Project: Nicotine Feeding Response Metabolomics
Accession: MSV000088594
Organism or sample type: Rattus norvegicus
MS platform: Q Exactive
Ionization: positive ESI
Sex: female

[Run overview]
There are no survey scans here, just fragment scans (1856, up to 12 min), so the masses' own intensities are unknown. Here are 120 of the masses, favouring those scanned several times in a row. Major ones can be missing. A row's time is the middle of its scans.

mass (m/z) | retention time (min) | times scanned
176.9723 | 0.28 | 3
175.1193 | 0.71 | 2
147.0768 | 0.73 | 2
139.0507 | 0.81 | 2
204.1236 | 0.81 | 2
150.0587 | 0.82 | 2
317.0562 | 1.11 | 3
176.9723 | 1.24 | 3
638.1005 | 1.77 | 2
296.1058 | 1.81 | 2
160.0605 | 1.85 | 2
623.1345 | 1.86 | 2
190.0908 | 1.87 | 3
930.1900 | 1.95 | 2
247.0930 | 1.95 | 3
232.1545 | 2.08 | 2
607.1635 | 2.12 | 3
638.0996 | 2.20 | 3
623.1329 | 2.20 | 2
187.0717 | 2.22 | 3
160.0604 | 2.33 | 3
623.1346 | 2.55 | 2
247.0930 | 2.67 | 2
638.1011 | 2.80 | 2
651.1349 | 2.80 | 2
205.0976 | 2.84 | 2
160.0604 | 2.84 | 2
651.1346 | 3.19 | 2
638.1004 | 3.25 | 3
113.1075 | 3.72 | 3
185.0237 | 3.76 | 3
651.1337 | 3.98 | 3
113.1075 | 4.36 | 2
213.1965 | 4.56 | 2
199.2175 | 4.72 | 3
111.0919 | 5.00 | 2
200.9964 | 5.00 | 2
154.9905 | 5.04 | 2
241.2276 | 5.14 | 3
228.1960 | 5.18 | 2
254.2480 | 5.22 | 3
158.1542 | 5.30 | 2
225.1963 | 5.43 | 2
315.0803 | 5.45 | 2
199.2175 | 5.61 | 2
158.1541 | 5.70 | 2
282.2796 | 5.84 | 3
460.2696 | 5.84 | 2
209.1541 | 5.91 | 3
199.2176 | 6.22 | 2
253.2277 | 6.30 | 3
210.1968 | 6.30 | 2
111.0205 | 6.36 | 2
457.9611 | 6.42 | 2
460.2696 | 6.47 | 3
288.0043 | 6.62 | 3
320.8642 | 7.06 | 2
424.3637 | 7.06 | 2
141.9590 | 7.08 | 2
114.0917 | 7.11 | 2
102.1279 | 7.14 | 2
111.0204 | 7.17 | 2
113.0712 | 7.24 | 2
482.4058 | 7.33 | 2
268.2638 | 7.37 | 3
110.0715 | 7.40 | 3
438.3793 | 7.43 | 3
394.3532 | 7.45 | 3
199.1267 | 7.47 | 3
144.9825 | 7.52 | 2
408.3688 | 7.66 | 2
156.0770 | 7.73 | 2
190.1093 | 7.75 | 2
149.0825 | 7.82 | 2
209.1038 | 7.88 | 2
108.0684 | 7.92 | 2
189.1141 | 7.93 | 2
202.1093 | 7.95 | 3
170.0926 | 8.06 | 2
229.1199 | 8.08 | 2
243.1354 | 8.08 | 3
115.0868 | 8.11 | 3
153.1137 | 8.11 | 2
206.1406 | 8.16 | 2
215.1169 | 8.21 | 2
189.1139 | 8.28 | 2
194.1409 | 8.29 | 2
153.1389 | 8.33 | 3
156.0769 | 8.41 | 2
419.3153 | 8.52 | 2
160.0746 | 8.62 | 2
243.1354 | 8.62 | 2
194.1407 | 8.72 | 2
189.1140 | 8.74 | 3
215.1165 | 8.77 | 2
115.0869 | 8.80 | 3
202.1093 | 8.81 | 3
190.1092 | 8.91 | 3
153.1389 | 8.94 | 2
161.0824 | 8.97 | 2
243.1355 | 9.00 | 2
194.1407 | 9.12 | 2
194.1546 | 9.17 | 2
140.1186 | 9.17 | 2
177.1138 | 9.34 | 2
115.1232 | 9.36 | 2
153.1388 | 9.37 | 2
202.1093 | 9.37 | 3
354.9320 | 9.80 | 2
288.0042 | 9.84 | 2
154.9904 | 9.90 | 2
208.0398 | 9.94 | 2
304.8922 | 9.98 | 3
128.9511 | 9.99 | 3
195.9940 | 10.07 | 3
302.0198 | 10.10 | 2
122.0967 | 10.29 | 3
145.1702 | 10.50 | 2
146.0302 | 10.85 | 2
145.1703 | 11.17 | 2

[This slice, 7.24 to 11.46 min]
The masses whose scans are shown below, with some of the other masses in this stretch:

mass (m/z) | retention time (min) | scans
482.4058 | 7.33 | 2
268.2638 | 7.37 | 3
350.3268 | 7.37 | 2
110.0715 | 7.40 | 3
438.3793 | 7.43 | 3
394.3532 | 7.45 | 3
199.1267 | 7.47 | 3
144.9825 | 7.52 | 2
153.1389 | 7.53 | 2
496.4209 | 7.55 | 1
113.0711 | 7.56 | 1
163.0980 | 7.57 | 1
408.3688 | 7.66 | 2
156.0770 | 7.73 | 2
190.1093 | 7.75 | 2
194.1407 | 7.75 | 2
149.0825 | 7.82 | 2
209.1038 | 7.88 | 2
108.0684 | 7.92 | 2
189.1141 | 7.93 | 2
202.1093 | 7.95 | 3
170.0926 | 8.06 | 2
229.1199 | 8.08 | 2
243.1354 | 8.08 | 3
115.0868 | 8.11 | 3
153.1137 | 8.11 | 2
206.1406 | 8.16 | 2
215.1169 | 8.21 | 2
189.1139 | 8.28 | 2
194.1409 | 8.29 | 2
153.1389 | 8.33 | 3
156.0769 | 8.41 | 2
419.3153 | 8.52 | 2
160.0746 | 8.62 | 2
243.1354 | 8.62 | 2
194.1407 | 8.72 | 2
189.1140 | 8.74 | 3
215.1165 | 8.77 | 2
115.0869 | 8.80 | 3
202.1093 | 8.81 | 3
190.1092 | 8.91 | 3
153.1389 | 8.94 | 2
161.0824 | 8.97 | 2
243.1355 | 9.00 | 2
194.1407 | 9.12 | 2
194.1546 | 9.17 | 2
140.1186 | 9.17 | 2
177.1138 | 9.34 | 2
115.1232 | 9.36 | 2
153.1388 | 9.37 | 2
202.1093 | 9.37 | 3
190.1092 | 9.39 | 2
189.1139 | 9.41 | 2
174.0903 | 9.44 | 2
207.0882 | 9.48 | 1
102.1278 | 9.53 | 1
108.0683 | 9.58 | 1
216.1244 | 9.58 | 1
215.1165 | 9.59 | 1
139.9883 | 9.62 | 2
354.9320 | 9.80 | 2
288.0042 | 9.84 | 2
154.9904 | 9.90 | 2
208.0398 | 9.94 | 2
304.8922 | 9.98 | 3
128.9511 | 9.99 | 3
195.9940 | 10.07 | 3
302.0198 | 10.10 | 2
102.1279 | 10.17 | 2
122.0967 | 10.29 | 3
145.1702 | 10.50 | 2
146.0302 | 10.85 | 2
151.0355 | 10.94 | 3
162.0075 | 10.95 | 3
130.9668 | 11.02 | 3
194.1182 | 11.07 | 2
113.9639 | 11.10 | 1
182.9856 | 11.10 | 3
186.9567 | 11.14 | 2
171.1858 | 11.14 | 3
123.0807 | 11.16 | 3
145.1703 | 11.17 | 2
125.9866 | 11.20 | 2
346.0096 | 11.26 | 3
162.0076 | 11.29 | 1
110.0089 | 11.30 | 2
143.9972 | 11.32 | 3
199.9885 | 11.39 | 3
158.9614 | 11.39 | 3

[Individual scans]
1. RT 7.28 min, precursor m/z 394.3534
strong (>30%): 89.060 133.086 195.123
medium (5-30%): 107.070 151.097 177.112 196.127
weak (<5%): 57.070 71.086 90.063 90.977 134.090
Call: Ion C21H48NO5+, likely [M+NH4]+ of C21H44O5; structure open. (p = 0.98).
Ranked candidates for C21H44O5 [M+NH4]+:
13% 2-[2-[2-(2-tridecoxyethoxy)ethoxy]ethoxy]ethanol, CCCCCCCCCCCCCOCCOCCOCCOCCO
6% 2-[2-[2-(2-tridecan-7-yloxyethoxy)ethoxy]ethoxy]ethanol, CCCCCCC(CCCCCC)OCCOCCOCCOCCO
4% CCCCCCCCCCCC(C)OCCOCCOCCOCCO (in silico)
77% something else
Annotated peaks:
195.123 = C8H19O5+
151.097 = C6H15O4+
107.070 = C4H11O3+

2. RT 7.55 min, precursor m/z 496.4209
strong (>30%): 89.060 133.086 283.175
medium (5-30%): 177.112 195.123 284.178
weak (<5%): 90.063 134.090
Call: Ion C26H58NO7+, likely [M+NH4]+ of C26H54O7; structure open. (p = 0.91). Class: Organooxygen compounds.
Annotated peaks:
283.175 = C12H27O7+
195.123 = C8H19O5+

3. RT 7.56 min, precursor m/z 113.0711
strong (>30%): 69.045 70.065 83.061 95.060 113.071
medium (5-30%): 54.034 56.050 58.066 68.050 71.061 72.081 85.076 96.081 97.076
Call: Ion C5H9N2O+, likely [M+H]+ of C5H8N2O; structure open. (p = 0.76).
Annotated peaks:
113.071 = C5H9N2O+ precursor
95.060 = C5H7N2+ loss of H2O
85.076 = C4H9N2+ loss of CO
83.061 = C4H7N2+ loss of CH2O
71.061 = C3H7N2+ loss of C2H2O
70.065 = C4H8N+ loss of HNCO
69.045 = C3H5N2+ loss of C2H4O
68.050 = C4H6N+ loss of CH3NO
58.066 = C3H8N+ loss of C2HNO
56.050 = C3H6N+ loss of C2H3NO
54.034 = C3H4N+ loss of C2H5NO

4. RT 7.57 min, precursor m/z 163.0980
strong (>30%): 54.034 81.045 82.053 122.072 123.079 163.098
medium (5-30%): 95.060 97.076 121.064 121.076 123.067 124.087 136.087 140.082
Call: Composition C8H11N4+; not identified further. (p = 1.00).
Annotated peaks:
163.098 = C8H11N4+ precursor
136.087 = C7H10N3+ loss of HCN
124.087 = C6H10N3+ loss of C2HN
123.079 = C6H9N3+•
123.067 = C5H7N4+ loss of C3H4
122.072 = C6H8N3+ loss of C2H3N
121.076 = C7H9N2+ loss of CH2N2
97.076 = C5H9N2+ loss of C3H2N2
95.060 = C5H7N2+ loss of C3H4N2
81.045 = C4H5N2+ loss of C4H6N2
54.034 = C3H4N+

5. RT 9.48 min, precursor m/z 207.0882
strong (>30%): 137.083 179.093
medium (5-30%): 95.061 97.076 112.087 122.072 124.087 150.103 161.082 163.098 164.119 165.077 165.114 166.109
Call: Tentative composition C9H11N4O2+. This scan alone may not settle the call. (p = 0.76).
Annotated peaks:
179.093 = C8H11N4O+ loss of CO
165.077 = C7H9N4O+ loss of C2H2O
163.098 = C8H11N4+ loss of CO2
161.082 = C8H9N4+ loss of CH2O2
137.083 = C6H9N4+ loss of C3H2O2
124.087 = C6H10N3+ loss of C3HNO2
122.072 = C6H8N3+ loss of C3H3NO2
97.076 = C5H9N2+
95.061 = C5H7N2+

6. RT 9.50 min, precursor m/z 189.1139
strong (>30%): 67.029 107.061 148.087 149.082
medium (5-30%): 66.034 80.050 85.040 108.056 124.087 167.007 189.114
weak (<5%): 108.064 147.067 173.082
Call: Tentative composition C10H13N4+. (p = 0.69).
Annotated peaks:
189.114 = C10H13N4+ precursor
173.082 = C9H9N4+ loss of CH4
149.082 = C7H9N4+ loss of C3H4
148.087 = C8H10N3+ loss of C2H3N
147.067 = C7H7N4+ loss of C3H6
124.087 = C6H10N3+ loss of C4H3N
108.056 = C5H6N3+ loss of C5H7N
107.061 = C6H7N2+ loss of C4H6N2
80.050 = C5H6N+
67.029 = C3H3N2+
66.034 = C4H4N+

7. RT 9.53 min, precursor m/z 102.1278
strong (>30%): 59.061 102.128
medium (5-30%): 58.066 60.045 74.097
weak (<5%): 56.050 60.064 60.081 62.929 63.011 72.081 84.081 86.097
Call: Composition C6H16N+; not identified further.

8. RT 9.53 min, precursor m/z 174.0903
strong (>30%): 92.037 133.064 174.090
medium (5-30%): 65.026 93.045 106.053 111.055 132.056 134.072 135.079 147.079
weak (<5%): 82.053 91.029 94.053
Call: Losses from the precursor: HCN to 147.079. Small ions: 134.072 C7H8N3+, 132.056 C7H6N3+.

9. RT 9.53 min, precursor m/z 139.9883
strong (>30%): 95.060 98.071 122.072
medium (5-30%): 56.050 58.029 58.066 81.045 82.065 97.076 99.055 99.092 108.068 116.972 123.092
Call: Likely inorganic or metal-containing ion. This scan alone may not settle the call. (p = 0.78)

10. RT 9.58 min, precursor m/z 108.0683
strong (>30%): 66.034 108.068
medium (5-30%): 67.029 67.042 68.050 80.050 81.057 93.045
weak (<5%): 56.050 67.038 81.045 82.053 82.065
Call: Losses from the precursor: HCN to 81.057. Small ions: 93.045 C5H5N2+, 80.050 C5H6N+, 68.050 C4H6N+, 67.029 C3H3N2+, 66.034 C4H4N+.

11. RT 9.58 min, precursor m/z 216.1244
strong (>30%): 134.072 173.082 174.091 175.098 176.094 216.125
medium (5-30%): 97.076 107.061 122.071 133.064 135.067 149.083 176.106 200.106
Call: Composition C11H14N5+; not identified further. This scan alone may not settle the call. (p = 0.94).
Annotated peaks:
216.125 = C11H14N5+ precursor
200.106 = C11H12N4+•
176.106 = C9H12N4+•
176.094 = C8H10N5+ loss of C3H4
175.098 = C9H11N4+ loss of C2H3N
174.091 = C9H10N4+•
173.082 = C9H9N4+ loss of C2H5N
149.083 = C7H9N4+ loss of C4H5N
135.067 = C6H7N4+ loss of C5H7N
134.072 = C7H8N3+ loss of C4H6N2
133.064 = C7H7N3+•
122.071 = C6H8N3+ loss of C5H6N2
107.061 = C6H7N2+
97.076 = C5H9N2+

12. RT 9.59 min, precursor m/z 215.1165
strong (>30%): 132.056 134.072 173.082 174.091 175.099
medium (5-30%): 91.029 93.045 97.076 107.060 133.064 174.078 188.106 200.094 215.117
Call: Losses from the precursor: HCN to 188.106. Small ions: 173.082 C9H9N4+, 107.060 C6H7N2+, 97.076 C5H9N2+, 93.045 C5H5N2+, 91.029 C5H3N2+.

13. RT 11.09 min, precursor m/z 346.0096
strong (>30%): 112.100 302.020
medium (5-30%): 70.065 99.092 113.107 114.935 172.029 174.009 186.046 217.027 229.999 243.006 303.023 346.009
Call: Losses from the precursor: CO2 to 302.020. Small ions: 113.107 C6H13N2+, 99.092 C5H11N2+, 70.065 C4H8N+.

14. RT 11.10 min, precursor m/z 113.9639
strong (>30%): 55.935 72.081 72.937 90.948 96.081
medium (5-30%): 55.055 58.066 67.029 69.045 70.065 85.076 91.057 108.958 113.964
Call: Reads as iron adduct ion (FeC2H4NO+). This scan alone may not settle the call. (p = 0.95)

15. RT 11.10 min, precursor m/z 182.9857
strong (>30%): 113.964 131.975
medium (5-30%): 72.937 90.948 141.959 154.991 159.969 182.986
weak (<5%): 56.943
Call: Likely inorganic or metal-containing ion. (p = 0.80)

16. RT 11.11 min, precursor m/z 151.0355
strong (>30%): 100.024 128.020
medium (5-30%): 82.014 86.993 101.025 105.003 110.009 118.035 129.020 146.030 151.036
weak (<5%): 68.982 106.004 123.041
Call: Reads as magnesium adduct ion (MgC5H7N2O2+). (p = 0.79)

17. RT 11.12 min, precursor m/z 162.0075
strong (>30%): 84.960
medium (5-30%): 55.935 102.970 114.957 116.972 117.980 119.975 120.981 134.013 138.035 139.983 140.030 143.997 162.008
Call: Likely inorganic or metal-containing ion. (p = 0.80)

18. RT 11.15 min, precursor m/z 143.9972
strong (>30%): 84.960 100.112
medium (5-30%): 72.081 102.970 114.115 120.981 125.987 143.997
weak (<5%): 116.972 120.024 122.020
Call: No annotation.

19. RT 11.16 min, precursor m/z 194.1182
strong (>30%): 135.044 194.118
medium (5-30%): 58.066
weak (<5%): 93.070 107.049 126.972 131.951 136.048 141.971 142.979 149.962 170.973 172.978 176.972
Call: Ion C11H16NO2+, likely [M+H]+ of C11H15NO2; structure open. This scan alone may not settle the call. (p = 0.75).
Ranked candidates for C11H15NO2 [M+H]+:
10% Butyl 4-aminobenzoate, CCCCOC(=O)c1ccc(N)cc1
3% 1,3-Benzodioxolylbutanamine, CCC(N)Cc1ccc2c(c1)OCO2
87% something else
Annotated peaks:
194.118 = C11H16NO2+ precursor
135.044 = C8H7O2+ loss of C3H9N
107.049 = C7H7O+ loss of C4H9NO
58.066 = C3H8N+

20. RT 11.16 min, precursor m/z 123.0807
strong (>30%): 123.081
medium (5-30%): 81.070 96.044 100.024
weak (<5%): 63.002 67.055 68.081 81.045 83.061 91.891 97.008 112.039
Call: Ion C8H11O+, likely [M+H]+ of C8H10O; structure open.

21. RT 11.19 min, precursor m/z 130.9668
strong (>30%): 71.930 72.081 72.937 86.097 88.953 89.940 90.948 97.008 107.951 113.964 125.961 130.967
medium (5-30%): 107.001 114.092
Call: Reads as iron adduct ion (FeC2H5NO2+). (p = 0.97)

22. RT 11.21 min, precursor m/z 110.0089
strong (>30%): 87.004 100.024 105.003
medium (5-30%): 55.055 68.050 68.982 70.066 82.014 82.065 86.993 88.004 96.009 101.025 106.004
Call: Reads as magnesium adduct ion (MgC3H4NO2+). (p = 0.96)

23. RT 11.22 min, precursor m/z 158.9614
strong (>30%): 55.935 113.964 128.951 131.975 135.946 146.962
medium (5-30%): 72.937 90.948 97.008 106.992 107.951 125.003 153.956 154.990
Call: Likely salt cluster ion. (p = 0.80)

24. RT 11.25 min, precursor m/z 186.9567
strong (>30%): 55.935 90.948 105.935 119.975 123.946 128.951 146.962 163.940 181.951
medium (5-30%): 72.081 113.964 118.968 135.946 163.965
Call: Likely inorganic or metal-containing ion. (p = 0.80)

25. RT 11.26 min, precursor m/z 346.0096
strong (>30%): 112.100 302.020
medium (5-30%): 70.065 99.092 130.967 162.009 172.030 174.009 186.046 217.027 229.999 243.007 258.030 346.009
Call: Losses from the precursor: CO2 to 302.020. Small ions: 99.092 C5H11N2+, 70.065 C4H8N+.

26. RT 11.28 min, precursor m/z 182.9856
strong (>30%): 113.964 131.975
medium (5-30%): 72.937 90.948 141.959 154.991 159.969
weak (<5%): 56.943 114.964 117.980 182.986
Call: Likely inorganic or metal-containing ion. (p = 0.80)

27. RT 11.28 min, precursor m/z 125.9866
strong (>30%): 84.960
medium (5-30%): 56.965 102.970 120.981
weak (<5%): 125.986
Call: Reads as calcium adduct ion (CaC3H4NO2+). (p = 0.65)

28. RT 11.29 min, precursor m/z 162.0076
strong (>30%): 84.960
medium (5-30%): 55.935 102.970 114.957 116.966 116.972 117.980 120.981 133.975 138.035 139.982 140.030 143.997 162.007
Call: Likely inorganic or metal-containing ion. (p = 0.80)

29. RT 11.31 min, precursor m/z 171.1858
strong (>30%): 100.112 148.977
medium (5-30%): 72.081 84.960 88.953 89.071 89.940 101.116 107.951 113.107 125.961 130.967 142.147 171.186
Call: Ion C10H23N2+, likely [M+H]+ of C10H22N2; structure open. (p = 0.87).
Annotated peaks:
171.186 = C10H23N2+ precursor
113.107 = C6H13N2+ loss of C4H10
100.112 = C6H14N+ loss of C4H9N
72.081 = C4H10N+ loss of C6H13N

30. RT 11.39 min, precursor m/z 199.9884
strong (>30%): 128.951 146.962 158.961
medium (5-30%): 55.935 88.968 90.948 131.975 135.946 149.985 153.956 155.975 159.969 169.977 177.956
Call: Likely inorganic or metal-containing ion. (p = 0.80)

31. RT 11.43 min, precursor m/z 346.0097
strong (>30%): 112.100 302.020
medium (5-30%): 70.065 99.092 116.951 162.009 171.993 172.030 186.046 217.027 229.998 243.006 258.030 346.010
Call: Losses from the precursor: CO2 to 302.020. Small ions: 99.092 C5H11N2+, 70.065 C4H8N+.

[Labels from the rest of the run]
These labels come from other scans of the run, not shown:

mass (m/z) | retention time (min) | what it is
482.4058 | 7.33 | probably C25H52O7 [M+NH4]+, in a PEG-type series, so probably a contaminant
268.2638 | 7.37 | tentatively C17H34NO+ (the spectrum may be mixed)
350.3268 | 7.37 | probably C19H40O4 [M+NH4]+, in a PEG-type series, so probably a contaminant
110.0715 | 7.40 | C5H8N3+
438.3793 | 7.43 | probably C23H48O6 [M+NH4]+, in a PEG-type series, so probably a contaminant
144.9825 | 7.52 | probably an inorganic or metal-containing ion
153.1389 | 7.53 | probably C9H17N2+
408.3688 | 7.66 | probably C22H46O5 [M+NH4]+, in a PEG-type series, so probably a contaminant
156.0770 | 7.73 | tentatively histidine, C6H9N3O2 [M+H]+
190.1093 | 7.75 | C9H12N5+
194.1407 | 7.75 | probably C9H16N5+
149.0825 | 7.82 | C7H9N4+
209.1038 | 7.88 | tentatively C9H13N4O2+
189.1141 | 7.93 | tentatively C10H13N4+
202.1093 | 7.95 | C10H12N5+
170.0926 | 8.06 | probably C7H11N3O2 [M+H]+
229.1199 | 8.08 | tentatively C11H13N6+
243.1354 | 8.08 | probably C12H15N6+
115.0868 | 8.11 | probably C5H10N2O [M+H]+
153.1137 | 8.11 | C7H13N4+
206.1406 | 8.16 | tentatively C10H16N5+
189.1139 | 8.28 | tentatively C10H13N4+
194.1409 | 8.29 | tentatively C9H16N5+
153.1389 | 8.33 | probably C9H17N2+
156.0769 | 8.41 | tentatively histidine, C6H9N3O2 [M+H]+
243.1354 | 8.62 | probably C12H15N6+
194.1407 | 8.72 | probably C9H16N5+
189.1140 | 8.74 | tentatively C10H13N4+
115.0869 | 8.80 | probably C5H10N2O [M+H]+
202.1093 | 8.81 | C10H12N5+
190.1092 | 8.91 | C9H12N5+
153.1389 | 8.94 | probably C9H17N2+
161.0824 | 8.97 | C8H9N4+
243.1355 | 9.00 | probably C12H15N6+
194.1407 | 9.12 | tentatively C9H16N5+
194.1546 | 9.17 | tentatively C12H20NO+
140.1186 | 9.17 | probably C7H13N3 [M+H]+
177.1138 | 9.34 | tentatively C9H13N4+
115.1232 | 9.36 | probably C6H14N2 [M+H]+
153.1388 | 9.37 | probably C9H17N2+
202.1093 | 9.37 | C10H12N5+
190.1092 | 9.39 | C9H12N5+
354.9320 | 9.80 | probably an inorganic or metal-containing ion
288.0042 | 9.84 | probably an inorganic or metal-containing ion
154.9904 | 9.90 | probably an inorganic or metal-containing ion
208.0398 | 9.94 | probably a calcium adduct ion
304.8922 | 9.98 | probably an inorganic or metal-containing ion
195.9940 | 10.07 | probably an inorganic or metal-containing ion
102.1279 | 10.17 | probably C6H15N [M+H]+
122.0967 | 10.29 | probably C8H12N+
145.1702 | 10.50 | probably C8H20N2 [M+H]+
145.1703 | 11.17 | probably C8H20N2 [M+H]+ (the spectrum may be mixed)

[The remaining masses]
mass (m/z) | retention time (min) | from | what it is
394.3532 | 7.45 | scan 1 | probably C21H44O5 [M+NH4]+, in a PEG-type series, so probably a contaminant
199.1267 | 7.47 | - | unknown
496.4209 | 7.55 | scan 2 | probably C26H54O7 [M+NH4]+, in a PEG-type series, so probably a contaminant
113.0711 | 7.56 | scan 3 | probably C5H8N2O [M+H]+
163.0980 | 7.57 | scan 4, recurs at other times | C8H11N4+ (perhaps background, or a peak's tail)
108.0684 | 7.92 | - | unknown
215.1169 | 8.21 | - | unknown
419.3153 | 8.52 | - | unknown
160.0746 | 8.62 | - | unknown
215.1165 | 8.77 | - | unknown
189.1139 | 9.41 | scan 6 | tentatively C10H13N4+
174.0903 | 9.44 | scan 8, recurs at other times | unknown (perhaps background, or a peak's tail)
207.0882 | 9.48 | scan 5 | tentatively C9H11N4O2+
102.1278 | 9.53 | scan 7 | probably C6H16N+
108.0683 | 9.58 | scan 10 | unknown
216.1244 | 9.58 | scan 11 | probably C11H14N5+
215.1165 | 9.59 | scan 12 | unknown
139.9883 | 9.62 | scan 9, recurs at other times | probably an inorganic or metal-containing ion (perhaps background, or a peak's tail)
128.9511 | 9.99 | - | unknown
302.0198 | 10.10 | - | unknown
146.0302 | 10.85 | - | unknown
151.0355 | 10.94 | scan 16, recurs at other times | probably a magnesium adduct ion (perhaps background, or a peak's tail)
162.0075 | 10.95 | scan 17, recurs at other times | probably an inorganic or metal-containing ion (perhaps background, or a peak's tail)
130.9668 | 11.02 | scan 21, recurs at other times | probably an iron adduct ion (perhaps background, or a peak's tail)
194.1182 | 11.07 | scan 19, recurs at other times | probably C11H15NO2 [M+H]+ (perhaps background, or a peak's tail)
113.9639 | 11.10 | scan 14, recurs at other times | probably an iron adduct ion (perhaps background, or a peak's tail)
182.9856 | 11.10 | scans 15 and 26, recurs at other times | probably an inorganic or metal-containing ion (perhaps background, or a peak's tail)
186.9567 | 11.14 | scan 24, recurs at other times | probably an inorganic or metal-containing ion (perhaps background, or a peak's tail)
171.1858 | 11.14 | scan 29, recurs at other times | probably C10H22N2 [M+H]+ (perhaps background, or a peak's tail)
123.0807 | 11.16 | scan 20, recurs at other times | probably C8H10O [M+H]+ (perhaps background, or a peak's tail)
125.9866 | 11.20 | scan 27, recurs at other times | probably a calcium adduct ion (perhaps background, or a peak's tail)
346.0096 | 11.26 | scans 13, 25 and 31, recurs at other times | unknown (perhaps background, or a peak's tail)
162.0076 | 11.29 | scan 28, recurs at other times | probably an inorganic or metal-containing ion (perhaps background, or a peak's tail)
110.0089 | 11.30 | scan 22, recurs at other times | probably a magnesium adduct ion (perhaps background, or a peak's tail)
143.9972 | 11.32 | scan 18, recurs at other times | unknown (perhaps background, or a peak's tail)
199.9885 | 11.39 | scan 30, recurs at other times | probably an inorganic or metal-containing ion (perhaps background, or a peak's tail)
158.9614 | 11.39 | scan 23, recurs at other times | probably a salt cluster ion (perhaps background, or a peak's tail)